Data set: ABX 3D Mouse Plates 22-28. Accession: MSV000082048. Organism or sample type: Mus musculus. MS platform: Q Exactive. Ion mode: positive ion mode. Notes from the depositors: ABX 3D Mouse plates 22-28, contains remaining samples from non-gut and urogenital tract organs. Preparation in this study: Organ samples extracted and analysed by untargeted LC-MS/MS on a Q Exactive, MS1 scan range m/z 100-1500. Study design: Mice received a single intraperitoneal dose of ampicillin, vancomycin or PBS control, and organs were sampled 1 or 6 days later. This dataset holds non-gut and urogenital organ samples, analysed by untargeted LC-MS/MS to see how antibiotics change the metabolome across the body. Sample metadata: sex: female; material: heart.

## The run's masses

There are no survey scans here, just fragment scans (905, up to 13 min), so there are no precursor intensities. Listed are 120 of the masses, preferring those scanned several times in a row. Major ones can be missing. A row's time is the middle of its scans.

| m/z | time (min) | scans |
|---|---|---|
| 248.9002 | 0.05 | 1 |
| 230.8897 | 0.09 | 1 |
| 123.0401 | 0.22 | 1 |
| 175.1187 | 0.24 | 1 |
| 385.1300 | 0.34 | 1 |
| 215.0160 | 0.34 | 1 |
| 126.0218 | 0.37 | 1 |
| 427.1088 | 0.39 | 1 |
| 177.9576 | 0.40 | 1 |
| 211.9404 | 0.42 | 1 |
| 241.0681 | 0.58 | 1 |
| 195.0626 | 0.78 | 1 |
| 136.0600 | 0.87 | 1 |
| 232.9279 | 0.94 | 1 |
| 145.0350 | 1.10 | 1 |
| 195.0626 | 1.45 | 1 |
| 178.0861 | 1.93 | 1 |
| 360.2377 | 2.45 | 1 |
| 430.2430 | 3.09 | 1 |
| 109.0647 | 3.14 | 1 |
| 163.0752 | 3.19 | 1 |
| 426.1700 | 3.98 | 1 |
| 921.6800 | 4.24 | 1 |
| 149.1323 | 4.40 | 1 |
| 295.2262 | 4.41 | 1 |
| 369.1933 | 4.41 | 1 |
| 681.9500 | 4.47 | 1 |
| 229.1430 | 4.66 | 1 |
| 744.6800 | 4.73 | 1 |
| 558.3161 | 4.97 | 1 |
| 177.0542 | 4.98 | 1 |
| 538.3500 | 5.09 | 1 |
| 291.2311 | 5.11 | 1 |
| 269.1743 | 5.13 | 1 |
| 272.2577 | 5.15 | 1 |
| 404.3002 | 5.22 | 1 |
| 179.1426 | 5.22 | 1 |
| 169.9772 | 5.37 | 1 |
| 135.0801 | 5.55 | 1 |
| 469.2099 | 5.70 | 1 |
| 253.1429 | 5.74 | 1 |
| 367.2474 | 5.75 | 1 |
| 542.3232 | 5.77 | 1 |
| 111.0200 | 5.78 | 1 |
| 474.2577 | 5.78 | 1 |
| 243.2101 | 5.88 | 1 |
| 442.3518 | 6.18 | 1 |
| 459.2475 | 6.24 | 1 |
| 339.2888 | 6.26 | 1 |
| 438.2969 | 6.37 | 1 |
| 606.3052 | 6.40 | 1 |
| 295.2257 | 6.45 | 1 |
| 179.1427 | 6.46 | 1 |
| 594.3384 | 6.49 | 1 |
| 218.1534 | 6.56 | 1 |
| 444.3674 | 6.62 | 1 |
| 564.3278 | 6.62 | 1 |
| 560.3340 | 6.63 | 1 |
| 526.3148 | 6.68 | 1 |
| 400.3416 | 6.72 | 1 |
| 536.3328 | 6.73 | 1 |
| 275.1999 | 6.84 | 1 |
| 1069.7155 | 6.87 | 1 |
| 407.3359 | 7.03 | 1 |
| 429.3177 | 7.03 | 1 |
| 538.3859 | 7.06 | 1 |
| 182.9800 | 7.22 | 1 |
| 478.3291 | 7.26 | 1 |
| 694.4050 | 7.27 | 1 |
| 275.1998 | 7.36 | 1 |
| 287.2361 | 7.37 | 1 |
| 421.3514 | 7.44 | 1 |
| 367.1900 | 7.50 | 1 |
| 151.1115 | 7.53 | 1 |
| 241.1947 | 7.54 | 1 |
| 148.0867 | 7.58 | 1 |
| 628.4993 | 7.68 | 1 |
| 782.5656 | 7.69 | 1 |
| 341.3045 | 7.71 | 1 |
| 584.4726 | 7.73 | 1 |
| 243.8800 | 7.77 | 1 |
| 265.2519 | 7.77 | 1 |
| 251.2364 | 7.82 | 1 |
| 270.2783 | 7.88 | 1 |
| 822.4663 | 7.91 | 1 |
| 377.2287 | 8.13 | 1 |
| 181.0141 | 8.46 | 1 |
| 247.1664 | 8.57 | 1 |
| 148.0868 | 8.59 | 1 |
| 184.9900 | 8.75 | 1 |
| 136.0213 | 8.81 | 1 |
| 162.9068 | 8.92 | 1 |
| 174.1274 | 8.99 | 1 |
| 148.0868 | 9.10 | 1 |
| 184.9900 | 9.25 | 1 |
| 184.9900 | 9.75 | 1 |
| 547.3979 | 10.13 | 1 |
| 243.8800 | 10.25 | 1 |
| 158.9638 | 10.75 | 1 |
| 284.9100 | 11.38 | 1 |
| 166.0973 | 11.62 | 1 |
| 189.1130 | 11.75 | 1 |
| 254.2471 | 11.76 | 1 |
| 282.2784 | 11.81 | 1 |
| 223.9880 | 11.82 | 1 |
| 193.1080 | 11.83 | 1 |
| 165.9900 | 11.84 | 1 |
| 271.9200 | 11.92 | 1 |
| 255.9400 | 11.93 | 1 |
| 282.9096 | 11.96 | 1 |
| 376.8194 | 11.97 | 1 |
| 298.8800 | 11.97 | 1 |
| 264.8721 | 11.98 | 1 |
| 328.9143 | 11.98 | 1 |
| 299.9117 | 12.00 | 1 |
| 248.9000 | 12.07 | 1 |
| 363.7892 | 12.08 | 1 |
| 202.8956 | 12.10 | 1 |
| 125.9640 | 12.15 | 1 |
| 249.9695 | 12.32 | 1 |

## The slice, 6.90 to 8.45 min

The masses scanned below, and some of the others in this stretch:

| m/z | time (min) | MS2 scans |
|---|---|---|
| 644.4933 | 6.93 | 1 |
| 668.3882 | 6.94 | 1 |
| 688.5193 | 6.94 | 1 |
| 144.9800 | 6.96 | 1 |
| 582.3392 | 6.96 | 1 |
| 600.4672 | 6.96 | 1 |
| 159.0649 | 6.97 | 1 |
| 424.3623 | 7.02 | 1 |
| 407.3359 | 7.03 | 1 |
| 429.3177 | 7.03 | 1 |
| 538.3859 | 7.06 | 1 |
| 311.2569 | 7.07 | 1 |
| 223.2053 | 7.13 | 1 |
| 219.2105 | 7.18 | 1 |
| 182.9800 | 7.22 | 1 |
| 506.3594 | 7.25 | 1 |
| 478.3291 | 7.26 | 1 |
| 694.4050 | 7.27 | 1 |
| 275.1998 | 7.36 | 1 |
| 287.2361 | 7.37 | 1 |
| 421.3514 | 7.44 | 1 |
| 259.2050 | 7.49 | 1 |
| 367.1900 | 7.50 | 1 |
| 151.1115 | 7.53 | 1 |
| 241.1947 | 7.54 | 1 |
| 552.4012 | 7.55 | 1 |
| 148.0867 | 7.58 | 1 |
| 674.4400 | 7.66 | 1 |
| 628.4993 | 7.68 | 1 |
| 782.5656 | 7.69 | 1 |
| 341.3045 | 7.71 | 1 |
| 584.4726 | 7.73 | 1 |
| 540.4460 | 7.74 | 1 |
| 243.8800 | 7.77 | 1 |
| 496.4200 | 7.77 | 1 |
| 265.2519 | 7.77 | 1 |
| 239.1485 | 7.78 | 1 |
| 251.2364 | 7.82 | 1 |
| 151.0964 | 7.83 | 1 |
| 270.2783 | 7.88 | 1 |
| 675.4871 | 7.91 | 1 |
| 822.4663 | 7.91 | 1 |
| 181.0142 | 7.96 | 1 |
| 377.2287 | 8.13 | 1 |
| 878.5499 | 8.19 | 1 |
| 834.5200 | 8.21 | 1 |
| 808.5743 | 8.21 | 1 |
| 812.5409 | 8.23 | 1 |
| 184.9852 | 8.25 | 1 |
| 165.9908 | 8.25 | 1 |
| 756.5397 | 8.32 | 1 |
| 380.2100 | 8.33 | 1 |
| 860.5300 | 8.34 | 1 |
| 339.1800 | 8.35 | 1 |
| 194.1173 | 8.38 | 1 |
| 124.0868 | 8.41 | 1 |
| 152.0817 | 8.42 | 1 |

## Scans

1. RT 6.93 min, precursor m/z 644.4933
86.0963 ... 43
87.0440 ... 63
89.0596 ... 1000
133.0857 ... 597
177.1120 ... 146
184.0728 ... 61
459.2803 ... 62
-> Likely formula C32H66O11 ([M+NH4]+, ion C32H70NO11+). Likely class: Organooxygen compounds.
Annotated peaks: 459.2803: C20H43O11+; 177.1120: C8H17O4+; 133.0857: C6H13O3+; 89.0596: C4H9O2+; 87.0440: C4H7O2+
Chance of each structure for C32H66O11 [M+NH4]+: CCCCCCCCCCCCOCCOCCOCCOCCOCCOCCOCCOCCOCCOCCO, p=37%; CC(C)CC(C)CC(CC(C)C)OCCOCCOCCOCCOCCOCCOCCOCCOCCOCCO, p=6%; CCCCCCCCCCC(C)OCCOCCOCCOCCOCCOCCOCCOCCOCCOCCO (in silico), p=4%; other, p=53%

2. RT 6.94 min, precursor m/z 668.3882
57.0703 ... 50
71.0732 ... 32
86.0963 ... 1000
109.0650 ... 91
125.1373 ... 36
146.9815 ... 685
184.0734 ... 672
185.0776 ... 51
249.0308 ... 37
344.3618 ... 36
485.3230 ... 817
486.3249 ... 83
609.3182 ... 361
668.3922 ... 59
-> Best ion formula, uncertain: C33H60NNaO9P+.
Annotated peaks: 668.3922: precursor; 609.3182: C30H51NaO9P+ loss of C3H9N; 146.9815: C2H5NaO4P+; 109.0650: C7H9O+; 86.0963: C5H12N+; 57.0703: C4H9+

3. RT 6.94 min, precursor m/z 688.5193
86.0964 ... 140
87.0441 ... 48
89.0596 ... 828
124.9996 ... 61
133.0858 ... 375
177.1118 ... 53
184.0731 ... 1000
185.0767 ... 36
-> By mass alone: 133.0858 C6H13O3+, 89.0596 C4H9O2+, 86.0964 C5H12N+. Possible markers: 133.0858 (polyethylene glycol unit), 89.0596 (polyethylene glycol unit).

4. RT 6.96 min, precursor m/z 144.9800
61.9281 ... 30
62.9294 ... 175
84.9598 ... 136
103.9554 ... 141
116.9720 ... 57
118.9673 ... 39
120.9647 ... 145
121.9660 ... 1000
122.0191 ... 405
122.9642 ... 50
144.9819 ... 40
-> Reads as inorganic or metal-containing ion.

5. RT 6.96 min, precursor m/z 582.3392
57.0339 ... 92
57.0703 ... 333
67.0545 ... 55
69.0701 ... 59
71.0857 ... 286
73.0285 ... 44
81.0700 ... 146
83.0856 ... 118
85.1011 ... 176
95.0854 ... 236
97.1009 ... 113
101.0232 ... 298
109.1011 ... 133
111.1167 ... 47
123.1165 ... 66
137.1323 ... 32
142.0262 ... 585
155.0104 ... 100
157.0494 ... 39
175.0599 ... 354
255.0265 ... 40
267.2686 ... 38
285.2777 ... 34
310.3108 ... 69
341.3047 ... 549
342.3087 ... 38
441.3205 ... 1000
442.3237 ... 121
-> Tentatively the lipid PE 22:1;O2 (C27H52NO10P, [M+H]+).
Annotated peaks: 441.3205: C25H45O6+; 341.3047: C21H41O3+; 310.3108: C20H40NO+; 255.0265: C7H12O8P+; 175.0599: C7H11O5+; 155.0104: C3H8O5P+; 142.0262: C2H9NO4P+; 123.1165: C9H15+; 111.1167: C8H15+; 109.1011: C8H13+; 101.0232: C4H5O3+; 97.1009: C7H13+; 95.0854: C7H11+; 85.1011: C6H13+; 83.0856: C6H11+; 81.0700: C6H9+; 73.0285: C3H5O2+; 71.0857: C5H11+; 69.0701: C5H9+; 67.0545: C5H7+; 57.0703: C4H9+; 57.0339: C3H5O+

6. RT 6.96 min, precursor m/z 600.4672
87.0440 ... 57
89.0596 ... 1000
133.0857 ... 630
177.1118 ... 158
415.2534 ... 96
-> [M+NH4]+ of C30H62O10; probably Polidocanol, CCCCCCCCCCCCOCCOCCOCCOCCOCCOCCOCCOCCOCCO or a near isomer. Likely class: Organooxygen compounds.
Annotated peaks: 415.2534: C18H39O10+; 177.1118: C8H17O4+; 133.0857: C6H13O3+; 89.0596: C4H9O2+; 87.0440: C4H7O2+

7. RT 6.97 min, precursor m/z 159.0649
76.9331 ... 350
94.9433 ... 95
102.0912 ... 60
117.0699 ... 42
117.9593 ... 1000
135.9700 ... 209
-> Reads as inorganic or metal-containing ion.

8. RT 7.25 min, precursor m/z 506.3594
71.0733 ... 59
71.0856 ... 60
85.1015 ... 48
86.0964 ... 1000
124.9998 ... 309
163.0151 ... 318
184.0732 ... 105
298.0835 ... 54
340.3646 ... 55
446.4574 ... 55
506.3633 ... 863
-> Ranked ion formulas (unconfirmed): C26H53NO6P+ 0.78. If right, neutral C26H52NO6P, [M+H]+. Assuming C26H53NO6P+: peaks explained: 184.0732 C5H15NO4P+, 163.0151 C5H8O4P+, 124.9998 C2H6O4P+, 86.0964 C5H12N+, 85.1015 C6H13+, 71.0856 C5H11+.

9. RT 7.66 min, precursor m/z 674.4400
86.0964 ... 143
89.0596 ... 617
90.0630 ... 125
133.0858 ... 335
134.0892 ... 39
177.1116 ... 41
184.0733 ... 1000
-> Tentatively the lipid PS 29:1 (C35H66NO10P, [M+H-H2O]+).
Annotated peaks: 184.0733: C5H15NO4P+; 86.0964: C5H12N+

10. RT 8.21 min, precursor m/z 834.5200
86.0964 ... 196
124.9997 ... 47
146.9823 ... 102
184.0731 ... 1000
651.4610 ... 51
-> Best ion formula, uncertain: C44H78NNaO10P+. This ion alone may not settle the call.
Annotated peaks: 146.9823: C2H5NaO4P+; 86.0964: C5H12N+

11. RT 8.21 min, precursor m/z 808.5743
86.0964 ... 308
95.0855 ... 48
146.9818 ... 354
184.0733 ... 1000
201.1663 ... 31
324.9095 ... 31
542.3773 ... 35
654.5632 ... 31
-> Best ion formula, uncertain: C44H82NNaO8P+. The selected precursor is its M+2 isotope peak.

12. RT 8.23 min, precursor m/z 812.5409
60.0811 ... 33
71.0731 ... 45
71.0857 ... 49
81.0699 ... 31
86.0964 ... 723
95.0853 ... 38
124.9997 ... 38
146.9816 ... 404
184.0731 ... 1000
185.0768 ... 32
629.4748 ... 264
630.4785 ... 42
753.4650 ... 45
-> Best ion formula, uncertain: C42H80NNaO10P+.
Annotated peaks: 753.4650: C39H71NaO10P+ loss of C3H9N; 146.9816: C2H5NaO4P+; 86.0964: C5H12N+; 71.0857: C5H11+

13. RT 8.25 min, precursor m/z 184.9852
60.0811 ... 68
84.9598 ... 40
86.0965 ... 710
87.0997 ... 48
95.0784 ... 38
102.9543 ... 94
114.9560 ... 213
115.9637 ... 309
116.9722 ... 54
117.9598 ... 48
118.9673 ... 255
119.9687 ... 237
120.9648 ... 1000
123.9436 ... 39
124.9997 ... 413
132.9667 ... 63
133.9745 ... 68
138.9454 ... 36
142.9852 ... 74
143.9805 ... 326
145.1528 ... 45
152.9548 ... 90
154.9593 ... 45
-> Reads as inorganic or metal-containing ion.

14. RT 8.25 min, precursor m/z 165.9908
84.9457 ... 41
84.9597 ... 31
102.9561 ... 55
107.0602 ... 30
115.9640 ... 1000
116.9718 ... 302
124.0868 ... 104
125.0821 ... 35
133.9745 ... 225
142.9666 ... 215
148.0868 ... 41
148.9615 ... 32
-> Reads as inorganic or metal-containing ion.

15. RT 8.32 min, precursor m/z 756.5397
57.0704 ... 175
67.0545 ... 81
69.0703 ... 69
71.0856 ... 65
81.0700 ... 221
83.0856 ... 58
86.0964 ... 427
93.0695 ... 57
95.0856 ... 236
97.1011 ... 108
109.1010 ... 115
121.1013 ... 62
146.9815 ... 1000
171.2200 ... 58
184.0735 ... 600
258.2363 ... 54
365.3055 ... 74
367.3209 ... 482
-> By mass alone: 121.1013 C9H13+, 109.1010 C8H13+, 97.1011 C7H13+, 95.0856 C7H11+, 93.0695 C7H9+, 86.0964 C5H12N+, 83.0856 C6H11+, 81.0700 C6H9+, 71.0856 C5H11+, 69.0703 C5H9+, 67.0545 C5H7+, 57.0704 C4H9+.

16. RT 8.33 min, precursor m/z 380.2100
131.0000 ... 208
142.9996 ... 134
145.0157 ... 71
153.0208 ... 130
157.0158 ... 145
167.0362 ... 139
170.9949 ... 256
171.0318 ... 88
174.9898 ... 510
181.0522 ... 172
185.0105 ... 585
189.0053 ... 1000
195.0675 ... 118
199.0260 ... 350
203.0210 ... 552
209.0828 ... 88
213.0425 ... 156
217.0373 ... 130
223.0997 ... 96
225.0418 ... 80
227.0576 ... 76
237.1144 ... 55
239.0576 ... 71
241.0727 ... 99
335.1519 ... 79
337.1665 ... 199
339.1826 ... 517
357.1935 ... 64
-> Reads as metal adduct ion.

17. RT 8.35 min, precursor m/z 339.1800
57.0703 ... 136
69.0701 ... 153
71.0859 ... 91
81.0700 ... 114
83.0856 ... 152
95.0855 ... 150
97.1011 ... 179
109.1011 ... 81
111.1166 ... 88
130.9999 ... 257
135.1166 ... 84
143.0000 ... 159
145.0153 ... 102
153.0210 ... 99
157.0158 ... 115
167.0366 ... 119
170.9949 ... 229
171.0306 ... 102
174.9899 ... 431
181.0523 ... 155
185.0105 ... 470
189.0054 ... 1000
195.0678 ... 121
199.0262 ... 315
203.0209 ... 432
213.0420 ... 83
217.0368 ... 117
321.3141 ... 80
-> Best ion formula, uncertain: C18H27O6+. The call may need more than this one scan. Much of the strong signal is not assigned to this ion.

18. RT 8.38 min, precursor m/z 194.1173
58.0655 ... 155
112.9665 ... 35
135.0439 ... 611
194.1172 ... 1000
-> Tentatively (4-carboxyphenyl)methyl-trimethylazanium, C[N+](C)(C)Cc1ccc(C(=O)O)cc1 (C11H16NO2, [M]+).
Annotated peaks: 194.1172: precursor; 135.0439: C8H7O2+ loss of C3H9N; 58.0655: C3H8N+
Chance of each structure for C11H16NO2 [M]+: (4-carboxyphenyl)methyl-trimethylazanium, C[N+](C)(C)Cc1ccc(C(=O)O)cc1, p=58%; (3-carboxyphenyl)methyl-trimethylazanium, C[N+](C)(C)Cc1cccc(C(=O)O)c1, p=6%; other, p=36%

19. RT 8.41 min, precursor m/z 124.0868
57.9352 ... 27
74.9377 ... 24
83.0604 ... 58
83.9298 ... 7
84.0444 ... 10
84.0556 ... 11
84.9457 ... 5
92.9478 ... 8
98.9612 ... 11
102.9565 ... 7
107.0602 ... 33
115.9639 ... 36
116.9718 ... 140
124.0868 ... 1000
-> Ion formula C6H10N3+; adduct and structure open.

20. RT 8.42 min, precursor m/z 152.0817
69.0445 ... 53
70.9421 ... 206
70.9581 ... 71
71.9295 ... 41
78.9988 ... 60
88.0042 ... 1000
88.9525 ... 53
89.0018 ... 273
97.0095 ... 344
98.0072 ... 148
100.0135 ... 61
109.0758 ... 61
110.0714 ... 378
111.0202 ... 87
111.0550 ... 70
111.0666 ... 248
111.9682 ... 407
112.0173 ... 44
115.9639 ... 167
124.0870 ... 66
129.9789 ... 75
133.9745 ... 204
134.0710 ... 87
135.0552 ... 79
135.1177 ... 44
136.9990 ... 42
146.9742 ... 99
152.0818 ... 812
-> Best ion formula, uncertain: C7H10N3O+.

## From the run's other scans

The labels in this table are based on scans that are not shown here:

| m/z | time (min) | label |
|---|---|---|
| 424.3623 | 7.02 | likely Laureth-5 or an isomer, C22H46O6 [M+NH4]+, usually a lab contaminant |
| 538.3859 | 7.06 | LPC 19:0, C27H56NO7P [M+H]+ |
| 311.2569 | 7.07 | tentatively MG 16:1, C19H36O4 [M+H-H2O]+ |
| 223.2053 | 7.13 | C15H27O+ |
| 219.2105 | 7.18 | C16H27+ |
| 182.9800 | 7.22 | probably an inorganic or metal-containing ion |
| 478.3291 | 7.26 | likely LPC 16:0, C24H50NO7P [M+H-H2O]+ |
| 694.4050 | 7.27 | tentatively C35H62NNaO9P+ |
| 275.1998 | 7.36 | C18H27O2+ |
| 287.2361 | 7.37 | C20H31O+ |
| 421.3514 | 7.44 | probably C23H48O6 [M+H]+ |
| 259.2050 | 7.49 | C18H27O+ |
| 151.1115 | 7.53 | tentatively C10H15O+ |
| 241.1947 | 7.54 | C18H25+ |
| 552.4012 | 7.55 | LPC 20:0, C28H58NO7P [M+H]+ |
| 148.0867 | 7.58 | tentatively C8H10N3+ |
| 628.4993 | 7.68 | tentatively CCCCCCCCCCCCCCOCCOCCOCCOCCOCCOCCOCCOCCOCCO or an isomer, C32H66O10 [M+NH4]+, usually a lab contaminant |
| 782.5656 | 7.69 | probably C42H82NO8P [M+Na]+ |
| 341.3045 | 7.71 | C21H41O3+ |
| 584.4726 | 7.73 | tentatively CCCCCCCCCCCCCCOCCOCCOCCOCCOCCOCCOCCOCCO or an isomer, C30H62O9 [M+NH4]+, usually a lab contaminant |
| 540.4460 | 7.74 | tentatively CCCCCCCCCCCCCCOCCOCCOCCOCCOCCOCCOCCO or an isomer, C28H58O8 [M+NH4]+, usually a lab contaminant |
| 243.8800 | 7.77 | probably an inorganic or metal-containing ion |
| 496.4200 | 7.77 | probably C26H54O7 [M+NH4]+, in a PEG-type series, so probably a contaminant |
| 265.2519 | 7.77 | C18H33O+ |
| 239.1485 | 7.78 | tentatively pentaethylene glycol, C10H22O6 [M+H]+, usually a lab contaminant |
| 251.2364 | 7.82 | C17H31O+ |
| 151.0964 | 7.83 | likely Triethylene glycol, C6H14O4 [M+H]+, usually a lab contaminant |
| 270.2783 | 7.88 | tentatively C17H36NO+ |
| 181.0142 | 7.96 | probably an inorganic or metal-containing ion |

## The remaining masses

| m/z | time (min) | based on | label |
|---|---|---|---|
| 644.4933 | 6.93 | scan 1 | probably C32H66O11 [M+NH4]+, in a PEG-type series, so probably a contaminant |
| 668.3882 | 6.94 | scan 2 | tentatively C33H60NNaO9P+ |
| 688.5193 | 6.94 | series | probably a PEG-type polymer or detergent, in a series 44.026 Da apart in neutral mass |
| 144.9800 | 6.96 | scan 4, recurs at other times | probably an inorganic or metal-containing ion (perhaps background, or a peak's tail) |
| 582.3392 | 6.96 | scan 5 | tentatively PE 22:1;O2, C27H52NO10P [M+H]+ |
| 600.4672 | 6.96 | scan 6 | likely Polidocanol or an isomer, C30H62O10 [M+NH4]+, usually a lab contaminant |
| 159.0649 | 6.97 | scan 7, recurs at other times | probably an inorganic or metal-containing ion (perhaps background, or a peak's tail) |
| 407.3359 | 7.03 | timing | probably [M+H]+ of the molecule that gives 424.3623 (likely Laureth-5 or an isomer), usually a lab contaminant |
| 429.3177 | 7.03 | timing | probably [M+Na]+ of the molecule that gives 424.3623 (likely Laureth-5 or an isomer), usually a lab contaminant |
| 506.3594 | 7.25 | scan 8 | unknown |
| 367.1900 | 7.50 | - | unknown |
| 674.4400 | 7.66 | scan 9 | tentatively PS 29:1, C35H66NO10P [M+H-H2O]+ |
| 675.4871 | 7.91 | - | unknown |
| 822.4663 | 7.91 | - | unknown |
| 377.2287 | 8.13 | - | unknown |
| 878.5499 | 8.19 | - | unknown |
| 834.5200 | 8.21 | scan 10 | tentatively C44H78NNaO10P+ |
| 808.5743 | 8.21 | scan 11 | perhaps an isotope peak of C44H82NNaO8P+ |
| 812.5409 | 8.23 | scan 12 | tentatively C42H80NNaO10P+ |
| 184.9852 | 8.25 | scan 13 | probably an inorganic or metal-containing ion |
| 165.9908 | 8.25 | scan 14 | probably an inorganic or metal-containing ion |
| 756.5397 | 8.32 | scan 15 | unknown |
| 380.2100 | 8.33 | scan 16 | probably a metal adduct ion |
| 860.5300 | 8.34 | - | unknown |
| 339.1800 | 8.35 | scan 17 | tentatively C18H27O6+ (the spectrum may be mixed) |
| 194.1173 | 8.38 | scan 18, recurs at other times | tentatively (4-carboxyphenyl)methyl-trimethylazanium, C11H16NO2 [M]+, usually a lab contaminant (perhaps background, or a peak's tail) |
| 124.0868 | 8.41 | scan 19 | probably C6H10N3+ |
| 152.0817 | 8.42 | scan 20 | tentatively C7H10N3O+ |

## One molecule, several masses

- At 7.02 min, 3 masses probably come from one molecule, likely Laureth-5 or an isomer (C22H46O6), usually a lab contaminant: 424.3623 [M+NH4]+, 407.3359 [M+H]+ and 429.3177 [M+Na]+.